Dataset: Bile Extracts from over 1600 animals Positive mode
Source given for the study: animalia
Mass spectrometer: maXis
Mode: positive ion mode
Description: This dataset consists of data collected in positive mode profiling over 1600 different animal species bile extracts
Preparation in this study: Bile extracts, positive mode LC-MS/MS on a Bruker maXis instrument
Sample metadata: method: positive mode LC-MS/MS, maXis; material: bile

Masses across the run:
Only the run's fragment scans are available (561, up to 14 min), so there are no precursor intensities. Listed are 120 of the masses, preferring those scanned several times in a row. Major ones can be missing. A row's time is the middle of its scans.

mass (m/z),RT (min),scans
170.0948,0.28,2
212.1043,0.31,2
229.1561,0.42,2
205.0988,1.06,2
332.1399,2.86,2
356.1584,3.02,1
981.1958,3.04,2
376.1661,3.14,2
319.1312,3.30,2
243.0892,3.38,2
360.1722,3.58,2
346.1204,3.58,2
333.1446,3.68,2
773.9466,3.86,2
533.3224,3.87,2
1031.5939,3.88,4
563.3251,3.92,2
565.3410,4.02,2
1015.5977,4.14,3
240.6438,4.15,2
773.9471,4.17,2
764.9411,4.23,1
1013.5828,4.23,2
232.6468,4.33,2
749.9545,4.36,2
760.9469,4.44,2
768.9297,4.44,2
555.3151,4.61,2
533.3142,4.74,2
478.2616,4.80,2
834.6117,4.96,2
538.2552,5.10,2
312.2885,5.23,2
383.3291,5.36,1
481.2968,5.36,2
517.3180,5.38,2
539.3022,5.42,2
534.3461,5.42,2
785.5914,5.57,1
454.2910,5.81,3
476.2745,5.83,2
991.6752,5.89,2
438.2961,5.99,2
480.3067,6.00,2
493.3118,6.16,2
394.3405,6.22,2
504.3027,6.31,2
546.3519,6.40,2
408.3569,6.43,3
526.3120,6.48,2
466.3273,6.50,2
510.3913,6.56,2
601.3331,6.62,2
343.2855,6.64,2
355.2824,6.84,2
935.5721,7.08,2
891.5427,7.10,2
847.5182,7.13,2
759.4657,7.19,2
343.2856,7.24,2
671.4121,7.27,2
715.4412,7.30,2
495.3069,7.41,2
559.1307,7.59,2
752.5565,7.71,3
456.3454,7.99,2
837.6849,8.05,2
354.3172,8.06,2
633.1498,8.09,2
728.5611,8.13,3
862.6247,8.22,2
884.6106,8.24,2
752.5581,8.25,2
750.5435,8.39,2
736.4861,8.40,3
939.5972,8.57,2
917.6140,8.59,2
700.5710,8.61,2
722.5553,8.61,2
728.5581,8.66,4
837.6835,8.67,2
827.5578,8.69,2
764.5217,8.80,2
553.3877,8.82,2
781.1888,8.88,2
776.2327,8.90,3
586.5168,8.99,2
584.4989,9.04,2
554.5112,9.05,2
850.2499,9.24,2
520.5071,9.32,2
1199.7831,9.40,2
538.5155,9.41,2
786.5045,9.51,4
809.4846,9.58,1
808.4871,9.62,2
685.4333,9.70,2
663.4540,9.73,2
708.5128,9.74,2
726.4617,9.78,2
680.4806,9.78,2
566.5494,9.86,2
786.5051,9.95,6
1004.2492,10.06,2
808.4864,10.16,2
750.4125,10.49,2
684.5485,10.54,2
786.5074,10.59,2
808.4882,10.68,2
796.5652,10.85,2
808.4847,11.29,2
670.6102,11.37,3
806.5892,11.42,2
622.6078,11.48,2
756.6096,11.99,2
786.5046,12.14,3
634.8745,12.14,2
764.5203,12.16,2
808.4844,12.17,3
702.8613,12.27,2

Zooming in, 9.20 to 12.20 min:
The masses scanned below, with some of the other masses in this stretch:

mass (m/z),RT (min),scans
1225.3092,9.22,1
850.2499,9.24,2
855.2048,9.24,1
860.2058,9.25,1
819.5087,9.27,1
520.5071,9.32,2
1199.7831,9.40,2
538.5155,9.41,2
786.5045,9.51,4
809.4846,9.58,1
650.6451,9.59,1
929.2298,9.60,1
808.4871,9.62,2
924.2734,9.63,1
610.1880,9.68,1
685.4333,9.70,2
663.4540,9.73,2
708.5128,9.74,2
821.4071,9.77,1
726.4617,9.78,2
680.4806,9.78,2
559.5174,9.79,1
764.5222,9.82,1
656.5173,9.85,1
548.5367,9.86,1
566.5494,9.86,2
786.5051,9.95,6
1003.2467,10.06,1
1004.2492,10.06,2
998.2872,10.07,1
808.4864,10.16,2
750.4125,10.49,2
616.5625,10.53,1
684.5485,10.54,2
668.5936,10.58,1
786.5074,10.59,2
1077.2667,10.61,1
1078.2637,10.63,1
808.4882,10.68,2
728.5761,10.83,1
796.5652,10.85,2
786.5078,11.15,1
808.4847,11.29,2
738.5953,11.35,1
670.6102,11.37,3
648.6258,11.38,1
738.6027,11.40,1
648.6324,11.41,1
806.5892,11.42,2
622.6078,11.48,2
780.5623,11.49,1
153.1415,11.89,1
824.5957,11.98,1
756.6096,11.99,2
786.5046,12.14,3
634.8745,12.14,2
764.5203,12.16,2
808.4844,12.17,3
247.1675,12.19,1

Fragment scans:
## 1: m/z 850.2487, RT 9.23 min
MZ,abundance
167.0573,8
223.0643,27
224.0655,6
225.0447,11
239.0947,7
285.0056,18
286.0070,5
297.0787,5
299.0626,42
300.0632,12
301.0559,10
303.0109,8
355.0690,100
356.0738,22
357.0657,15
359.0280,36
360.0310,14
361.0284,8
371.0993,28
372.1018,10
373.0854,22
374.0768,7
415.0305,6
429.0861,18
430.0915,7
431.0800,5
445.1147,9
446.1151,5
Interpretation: Reads as siloxane background ion.

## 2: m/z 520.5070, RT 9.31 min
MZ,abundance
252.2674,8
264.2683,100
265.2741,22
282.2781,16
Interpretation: Cer 18:1;O2/16:0, C34H67NO3, [M+H-H2O]+; ceramide by its class-specific fragments. Double-bond positions are not determined.
Peak assignments:
282.2781 C18H36NO+
264.2683 C18H34N+
252.2674 C17H34N+

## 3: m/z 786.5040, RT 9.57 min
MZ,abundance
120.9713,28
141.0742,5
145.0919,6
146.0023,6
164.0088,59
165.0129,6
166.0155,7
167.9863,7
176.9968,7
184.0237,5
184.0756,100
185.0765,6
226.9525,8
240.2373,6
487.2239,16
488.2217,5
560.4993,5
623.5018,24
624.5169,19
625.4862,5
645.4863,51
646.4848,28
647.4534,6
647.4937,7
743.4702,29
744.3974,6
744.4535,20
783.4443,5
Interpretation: Composition C43H74NNaO8P+; not identified further.
Peak assignments:
744.4535 C40H68NNaO8P+ (C3H6 lost)
743.4702 C41H69NaO8P+ (C2H5N lost)
645.4863 C41H66NaO4+
488.2217 C24H36NNaO6P+
487.2239 C25H37NaO6P+
184.0756 C12H10NO+
164.0088 C2H8NNaO4P+

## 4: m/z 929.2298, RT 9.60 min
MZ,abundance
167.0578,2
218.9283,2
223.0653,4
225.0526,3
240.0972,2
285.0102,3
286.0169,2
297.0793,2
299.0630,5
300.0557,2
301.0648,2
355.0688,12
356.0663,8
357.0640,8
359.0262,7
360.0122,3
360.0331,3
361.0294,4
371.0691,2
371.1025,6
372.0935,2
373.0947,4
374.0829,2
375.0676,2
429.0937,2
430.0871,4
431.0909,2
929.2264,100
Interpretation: Reads as siloxane background ion.

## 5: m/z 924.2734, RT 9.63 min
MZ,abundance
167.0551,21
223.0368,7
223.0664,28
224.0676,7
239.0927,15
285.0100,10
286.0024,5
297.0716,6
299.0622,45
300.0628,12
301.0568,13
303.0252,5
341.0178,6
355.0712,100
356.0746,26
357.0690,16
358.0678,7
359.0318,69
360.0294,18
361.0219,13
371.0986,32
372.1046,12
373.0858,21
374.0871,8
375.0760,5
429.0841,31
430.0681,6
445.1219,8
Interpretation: Reads as siloxane background ion.

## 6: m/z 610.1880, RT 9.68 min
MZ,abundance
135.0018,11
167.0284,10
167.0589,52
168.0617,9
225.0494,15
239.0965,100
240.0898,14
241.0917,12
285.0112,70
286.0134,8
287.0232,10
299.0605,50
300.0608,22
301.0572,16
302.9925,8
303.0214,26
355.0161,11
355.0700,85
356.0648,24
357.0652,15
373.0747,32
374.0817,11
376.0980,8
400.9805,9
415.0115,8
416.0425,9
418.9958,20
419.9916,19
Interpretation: Reads as siloxane background ion.

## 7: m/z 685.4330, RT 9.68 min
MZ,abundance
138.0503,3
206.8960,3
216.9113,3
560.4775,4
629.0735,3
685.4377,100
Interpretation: Composition C42H63NaO4P+; not identified further. This ion alone may not settle the call.

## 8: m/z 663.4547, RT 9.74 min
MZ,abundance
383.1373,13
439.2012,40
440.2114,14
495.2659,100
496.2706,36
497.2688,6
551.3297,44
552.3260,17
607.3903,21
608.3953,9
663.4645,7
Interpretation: Level 2: Tris(2,4-di-tert-butylphenyl)phosphate | C42H63O4P | [M+H]+ | CC(C)(C)c1ccc(OP(=O)(Oc2ccc(C(C)(C)C)cc2C(C)(C)C)Oc2ccc(C(C)(C)C)cc2C(C)(C)C)c(C(C)(C)C)c1.
Peak assignments:
607.3903 C38H56O4P+ (C4H8 lost)
551.3297 C34H48O4P+
495.2659 C30H40O4P+
439.2012 C26H32O4P+

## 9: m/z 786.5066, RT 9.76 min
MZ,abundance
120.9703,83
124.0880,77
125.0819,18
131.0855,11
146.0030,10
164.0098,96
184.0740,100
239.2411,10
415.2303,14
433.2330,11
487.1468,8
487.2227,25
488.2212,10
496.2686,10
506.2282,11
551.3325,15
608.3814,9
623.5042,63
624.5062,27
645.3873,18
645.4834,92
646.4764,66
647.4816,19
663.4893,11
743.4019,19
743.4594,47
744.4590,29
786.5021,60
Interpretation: Tentative composition C43H74NNaO8P+. This ion alone may not settle the call.
Peak assignments:
786.5021 precursor
744.4590 C40H68NNaO8P+ (C3H6 lost)
743.4594 C41H69NaO8P+ (C2H5N lost)
645.3873 C35H59NaO7P+
608.3814 C35H56NNaO4P+
488.2212 C24H36NNaO6P+
487.2227 C25H37NaO6P+
131.0855 C10H11+
120.9703 C2H2O4P+

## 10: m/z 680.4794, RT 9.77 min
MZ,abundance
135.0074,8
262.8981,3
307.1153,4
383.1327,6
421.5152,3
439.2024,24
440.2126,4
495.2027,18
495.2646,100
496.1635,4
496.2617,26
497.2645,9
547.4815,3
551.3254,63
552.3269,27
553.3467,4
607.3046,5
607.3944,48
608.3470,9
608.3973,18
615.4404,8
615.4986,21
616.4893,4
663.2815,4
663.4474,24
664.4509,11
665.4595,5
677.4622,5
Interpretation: Elutes with scan 8, and together they fit one molecule, C42H63O4P, as [M+H]+ there and [M+NH4]+ here. So this ion is probably C42H67NO4P+.
Peak assignments:
607.3944 C38H56O4P+ (C4H11N lost)
551.3254 C34H48O4P+
496.2617 C29H39NO4P+
495.2646 C30H40O4P+
439.2024 C26H32O4P+
307.1153 C23H15O+

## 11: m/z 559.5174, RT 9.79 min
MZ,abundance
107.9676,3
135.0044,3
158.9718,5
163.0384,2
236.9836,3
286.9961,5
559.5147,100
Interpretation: Composition C34H68N2NaO2+; not identified further. This ion alone may not settle the call.

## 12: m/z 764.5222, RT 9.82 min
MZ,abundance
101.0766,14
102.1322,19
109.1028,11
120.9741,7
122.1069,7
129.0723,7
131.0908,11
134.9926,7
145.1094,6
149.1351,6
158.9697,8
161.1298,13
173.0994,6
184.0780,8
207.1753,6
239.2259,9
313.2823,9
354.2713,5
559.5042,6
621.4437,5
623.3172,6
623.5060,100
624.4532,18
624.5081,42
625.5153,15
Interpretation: Composition C43H75NO8P+; not identified further.
Peak assignments:
623.5060 C41H67O4+
207.1753 C14H23O+
158.9697 CH4O7P+
109.1028 C8H13+

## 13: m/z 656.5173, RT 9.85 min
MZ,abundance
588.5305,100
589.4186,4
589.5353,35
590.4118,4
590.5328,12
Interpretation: Reads as inorganic or metal-containing ion.

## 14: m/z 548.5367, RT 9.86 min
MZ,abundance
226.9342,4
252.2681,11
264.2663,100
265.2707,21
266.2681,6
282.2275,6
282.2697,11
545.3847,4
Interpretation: Cer 18:1;O2/18:0, C36H71NO3, [M+H-H2O]+; ceramide by its class-specific fragments.
Peak assignments:
252.2681 C17H34N+

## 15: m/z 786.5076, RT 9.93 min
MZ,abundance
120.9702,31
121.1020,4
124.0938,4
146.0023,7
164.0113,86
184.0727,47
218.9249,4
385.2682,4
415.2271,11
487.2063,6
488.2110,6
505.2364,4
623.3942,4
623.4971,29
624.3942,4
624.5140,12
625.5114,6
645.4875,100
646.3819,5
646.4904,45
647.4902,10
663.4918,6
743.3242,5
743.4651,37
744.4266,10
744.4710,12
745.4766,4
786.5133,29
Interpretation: Composition C43H74NNaO8P+; not identified further.
Peak assignments:
786.5133 precursor
743.4651 C41H69NaO8P+ (C2H5N lost)
663.4918 C41H69NaO3P+
646.3819 C34H58NNaO7P+
120.9702 C2H2O4P+

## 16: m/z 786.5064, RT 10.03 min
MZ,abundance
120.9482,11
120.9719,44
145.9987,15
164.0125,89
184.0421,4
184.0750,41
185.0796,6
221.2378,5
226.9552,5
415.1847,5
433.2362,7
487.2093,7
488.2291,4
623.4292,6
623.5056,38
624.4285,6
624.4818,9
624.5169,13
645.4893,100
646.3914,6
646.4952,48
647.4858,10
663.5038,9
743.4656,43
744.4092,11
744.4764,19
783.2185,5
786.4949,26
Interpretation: Composition C43H74NNaO8P+; not identified further. Class: Glycerophospholipids.
Peak assignments:
743.4656 C41H69NaO8P+ (C2H5N lost)
145.9987 C2H6NNaO3P+

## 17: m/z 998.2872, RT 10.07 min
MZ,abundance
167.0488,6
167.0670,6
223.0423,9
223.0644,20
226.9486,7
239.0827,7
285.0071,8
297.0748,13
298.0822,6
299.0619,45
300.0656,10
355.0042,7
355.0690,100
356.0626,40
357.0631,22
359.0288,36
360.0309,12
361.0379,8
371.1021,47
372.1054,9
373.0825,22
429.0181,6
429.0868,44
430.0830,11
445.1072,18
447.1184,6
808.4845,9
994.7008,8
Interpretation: Reads as siloxane background ion. This scan alone may not settle the call.

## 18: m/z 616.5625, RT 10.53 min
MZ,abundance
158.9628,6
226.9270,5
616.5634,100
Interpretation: Tentative composition C40H74NO3+. This scan alone may not settle the call.

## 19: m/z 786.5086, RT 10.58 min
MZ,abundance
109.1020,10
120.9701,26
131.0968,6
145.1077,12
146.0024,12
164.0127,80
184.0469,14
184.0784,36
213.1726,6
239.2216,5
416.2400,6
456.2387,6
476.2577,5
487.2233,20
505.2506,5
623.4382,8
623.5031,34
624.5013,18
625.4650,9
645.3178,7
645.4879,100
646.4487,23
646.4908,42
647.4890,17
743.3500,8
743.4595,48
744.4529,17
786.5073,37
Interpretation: Composition C43H74NNaO8P+; not identified further.
Peak assignments:
786.5073 precursor
743.4595 C41H69NaO8P+ (C2H5N lost)
487.2233 C25H37NaO6P+
120.9701 C2H2O4P+
109.1020 C8H13+

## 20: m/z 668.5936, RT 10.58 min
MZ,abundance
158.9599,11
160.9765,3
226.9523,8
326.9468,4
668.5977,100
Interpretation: Tentative composition C44H78NO3+. This scan alone may not settle the call.

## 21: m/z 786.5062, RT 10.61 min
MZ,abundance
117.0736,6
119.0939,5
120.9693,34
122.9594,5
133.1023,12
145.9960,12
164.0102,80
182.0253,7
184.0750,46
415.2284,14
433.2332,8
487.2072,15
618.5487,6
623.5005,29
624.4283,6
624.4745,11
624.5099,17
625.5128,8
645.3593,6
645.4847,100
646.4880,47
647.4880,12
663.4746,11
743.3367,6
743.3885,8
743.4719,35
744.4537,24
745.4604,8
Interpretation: Composition C43H74NNaO8P+; not identified further.
Peak assignments:
744.4537 C40H68NNaO8P+ (C3H6 lost)
645.3593 C34H55NaO8P+
133.1023 C10H13+
120.9693 C2H2O4P+

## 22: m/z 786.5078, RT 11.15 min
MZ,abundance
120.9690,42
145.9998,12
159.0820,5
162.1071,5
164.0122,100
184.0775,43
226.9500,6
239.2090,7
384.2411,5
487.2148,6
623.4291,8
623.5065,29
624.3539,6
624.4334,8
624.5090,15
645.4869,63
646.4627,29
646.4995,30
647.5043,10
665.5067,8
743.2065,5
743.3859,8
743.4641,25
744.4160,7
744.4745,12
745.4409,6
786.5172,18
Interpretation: Composition C43H74NNaO8P+; not identified further.
Peak assignments:
743.4641 C41H69NaO8P+ (C2H5N lost)
645.4869 C41H66NaO4+
184.0775 C12H10NO+
159.0820 C11H11O+
145.9998 C4H5NO3P+
120.9690 C2H2O4P+

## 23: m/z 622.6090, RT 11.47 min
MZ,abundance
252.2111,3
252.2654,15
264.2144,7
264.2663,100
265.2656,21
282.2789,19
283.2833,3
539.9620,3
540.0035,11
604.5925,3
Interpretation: Lipid: Cer 18:1;O2/22:0 (C40H79NO3, [M+H]+).
Peak assignments:
282.2789 C18H36NO+

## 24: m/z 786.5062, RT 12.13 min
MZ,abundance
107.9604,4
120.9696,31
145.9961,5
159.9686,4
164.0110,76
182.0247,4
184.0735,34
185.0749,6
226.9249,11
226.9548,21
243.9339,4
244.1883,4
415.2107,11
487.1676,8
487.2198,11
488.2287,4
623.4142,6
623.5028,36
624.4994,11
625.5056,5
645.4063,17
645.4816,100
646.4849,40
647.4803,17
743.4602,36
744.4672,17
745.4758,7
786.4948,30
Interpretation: Composition C43H74NNaO8P+; not identified further.
Peak assignments:
743.4602 C41H69NaO8P+ (C2H5N lost)
645.4063 C41H58O4P+
120.9696 C2H2O4P+

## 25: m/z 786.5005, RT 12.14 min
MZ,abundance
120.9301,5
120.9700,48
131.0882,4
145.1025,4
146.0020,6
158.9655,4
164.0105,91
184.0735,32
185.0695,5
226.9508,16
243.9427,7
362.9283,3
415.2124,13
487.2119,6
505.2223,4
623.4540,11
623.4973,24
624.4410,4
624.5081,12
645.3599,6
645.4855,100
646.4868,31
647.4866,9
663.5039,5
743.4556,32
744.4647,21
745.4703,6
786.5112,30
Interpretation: Tentative composition C43H74NNaO8P+.
Peak assignments:
786.5112 precursor
744.4647 C40H68NNaO8P+ (C3H6 lost)
645.3599 C34H55NaO8P+
146.0020 C4H5NO3P+
120.9700 C2H2O4P+

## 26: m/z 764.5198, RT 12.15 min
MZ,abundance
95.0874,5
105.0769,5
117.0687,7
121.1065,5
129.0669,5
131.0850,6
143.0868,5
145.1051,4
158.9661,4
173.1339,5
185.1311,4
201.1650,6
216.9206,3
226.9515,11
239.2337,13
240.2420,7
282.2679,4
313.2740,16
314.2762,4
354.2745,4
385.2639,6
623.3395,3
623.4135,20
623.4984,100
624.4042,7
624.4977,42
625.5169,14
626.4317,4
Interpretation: Level 3: PE 38:6 | C43H74NO8P | [M+H]+. Sum composition; the individual chains are not resolved.
Peak assignments:
624.4042 C34H59NO7P+
623.4135 C35H60O7P+
313.2740 C19H37O3+
201.1650 C15H21+
173.1339 C13H17+
143.0868 C11H11+
131.0850 C10H11+

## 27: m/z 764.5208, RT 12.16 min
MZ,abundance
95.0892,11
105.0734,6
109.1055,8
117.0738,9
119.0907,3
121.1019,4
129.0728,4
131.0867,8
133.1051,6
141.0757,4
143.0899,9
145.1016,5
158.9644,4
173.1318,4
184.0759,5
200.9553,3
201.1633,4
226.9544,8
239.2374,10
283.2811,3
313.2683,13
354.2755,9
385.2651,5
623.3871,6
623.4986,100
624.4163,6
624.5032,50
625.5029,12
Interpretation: phosphatidylethanolamine; PE 38:6; C43H74NO8P; [M+H]+.
Peak assignments:
354.2755 C17H41NO4P+
239.2374 C16H31O+
201.1633 C15H21+
145.1016 C11H13+
131.0867 C10H11+
121.1019 C9H13+

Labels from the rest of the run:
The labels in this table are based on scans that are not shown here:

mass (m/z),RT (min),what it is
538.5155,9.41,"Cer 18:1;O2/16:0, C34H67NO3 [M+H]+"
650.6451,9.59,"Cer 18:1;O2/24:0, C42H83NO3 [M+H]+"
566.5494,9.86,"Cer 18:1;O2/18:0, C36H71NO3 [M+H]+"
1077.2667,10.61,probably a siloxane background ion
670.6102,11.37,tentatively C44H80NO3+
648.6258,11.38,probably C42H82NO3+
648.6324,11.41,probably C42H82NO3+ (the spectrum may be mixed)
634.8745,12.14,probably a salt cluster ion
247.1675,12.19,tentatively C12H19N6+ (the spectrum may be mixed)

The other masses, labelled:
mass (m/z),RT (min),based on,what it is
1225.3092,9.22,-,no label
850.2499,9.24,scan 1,probably a siloxane background ion
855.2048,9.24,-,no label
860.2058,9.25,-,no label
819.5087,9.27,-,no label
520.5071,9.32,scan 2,"Cer 18:1;O2/16:0, C34H67NO3 [M+H-H2O]+"
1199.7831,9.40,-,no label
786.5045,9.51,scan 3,C43H74NNaO8P+
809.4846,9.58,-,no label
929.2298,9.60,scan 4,probably a siloxane background ion
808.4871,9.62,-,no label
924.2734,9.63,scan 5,probably a siloxane background ion
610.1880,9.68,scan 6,probably a siloxane background ion
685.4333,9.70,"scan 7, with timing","probably [M+Na]+ of the molecule that gives 663.4540 (putatively Tris(2,4-di-tert-butylphenyl)phosphate), usually a lab contaminant"
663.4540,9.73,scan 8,"putatively Tris(2,4-di-tert-butylphenyl)phosphate, C42H63O4P [M+H]+, usually a lab contaminant"
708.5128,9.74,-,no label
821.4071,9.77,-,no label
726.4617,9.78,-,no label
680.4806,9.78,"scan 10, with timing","probably [M+NH4]+ of the molecule that gives 663.4540 (putatively Tris(2,4-di-tert-butylphenyl)phosphate), usually a lab contaminant"
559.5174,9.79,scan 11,probably C34H68N2NaO2+
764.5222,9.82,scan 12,C43H75NO8P+
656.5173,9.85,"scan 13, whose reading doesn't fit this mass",no label
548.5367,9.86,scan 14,"Cer 18:1;O2/18:0, C36H71NO3 [M+H-H2O]+"
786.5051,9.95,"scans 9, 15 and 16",tentatively C43H74NNaO8P+
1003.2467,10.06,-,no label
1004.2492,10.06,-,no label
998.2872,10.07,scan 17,probably a siloxane background ion
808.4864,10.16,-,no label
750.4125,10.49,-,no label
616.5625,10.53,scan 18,tentatively C40H74NO3+
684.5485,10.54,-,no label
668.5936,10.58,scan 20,tentatively C44H78NO3+
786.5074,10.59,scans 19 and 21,C43H74NNaO8P+
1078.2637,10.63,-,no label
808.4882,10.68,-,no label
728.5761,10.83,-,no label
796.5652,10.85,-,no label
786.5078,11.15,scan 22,C43H74NNaO8P+
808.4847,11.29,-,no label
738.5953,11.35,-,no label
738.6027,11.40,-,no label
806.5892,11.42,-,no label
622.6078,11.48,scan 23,"Cer 18:1;O2/22:0, C40H79NO3 [M+H]+"
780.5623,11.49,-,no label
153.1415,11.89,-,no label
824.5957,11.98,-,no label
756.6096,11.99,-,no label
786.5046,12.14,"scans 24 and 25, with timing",probably [M+Na]+ of the molecule that gives 764.5203 (PE 38:6)
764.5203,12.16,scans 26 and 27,"PE 38:6, C43H74NO8P [M+H]+"
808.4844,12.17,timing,probably [M+2Na-H]+ of the molecule that gives 764.5203 (PE 38:6)

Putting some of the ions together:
- At 9.73 min, 3 masses probably come from one molecule, putatively Tris(2,4-di-tert-butylphenyl)phosphate (C42H63O4P), usually a lab contaminant: 663.4540 [M+H]+, 685.4333 [M+Na]+ and 680.4806 [M+NH4]+.
- At 12.16 min, 3 masses probably come from one molecule, PE 38:6 (C43H74NO8P): 764.5203 [M+H]+, 786.5046 [M+Na]+ and 808.4844 [M+2Na-H]+.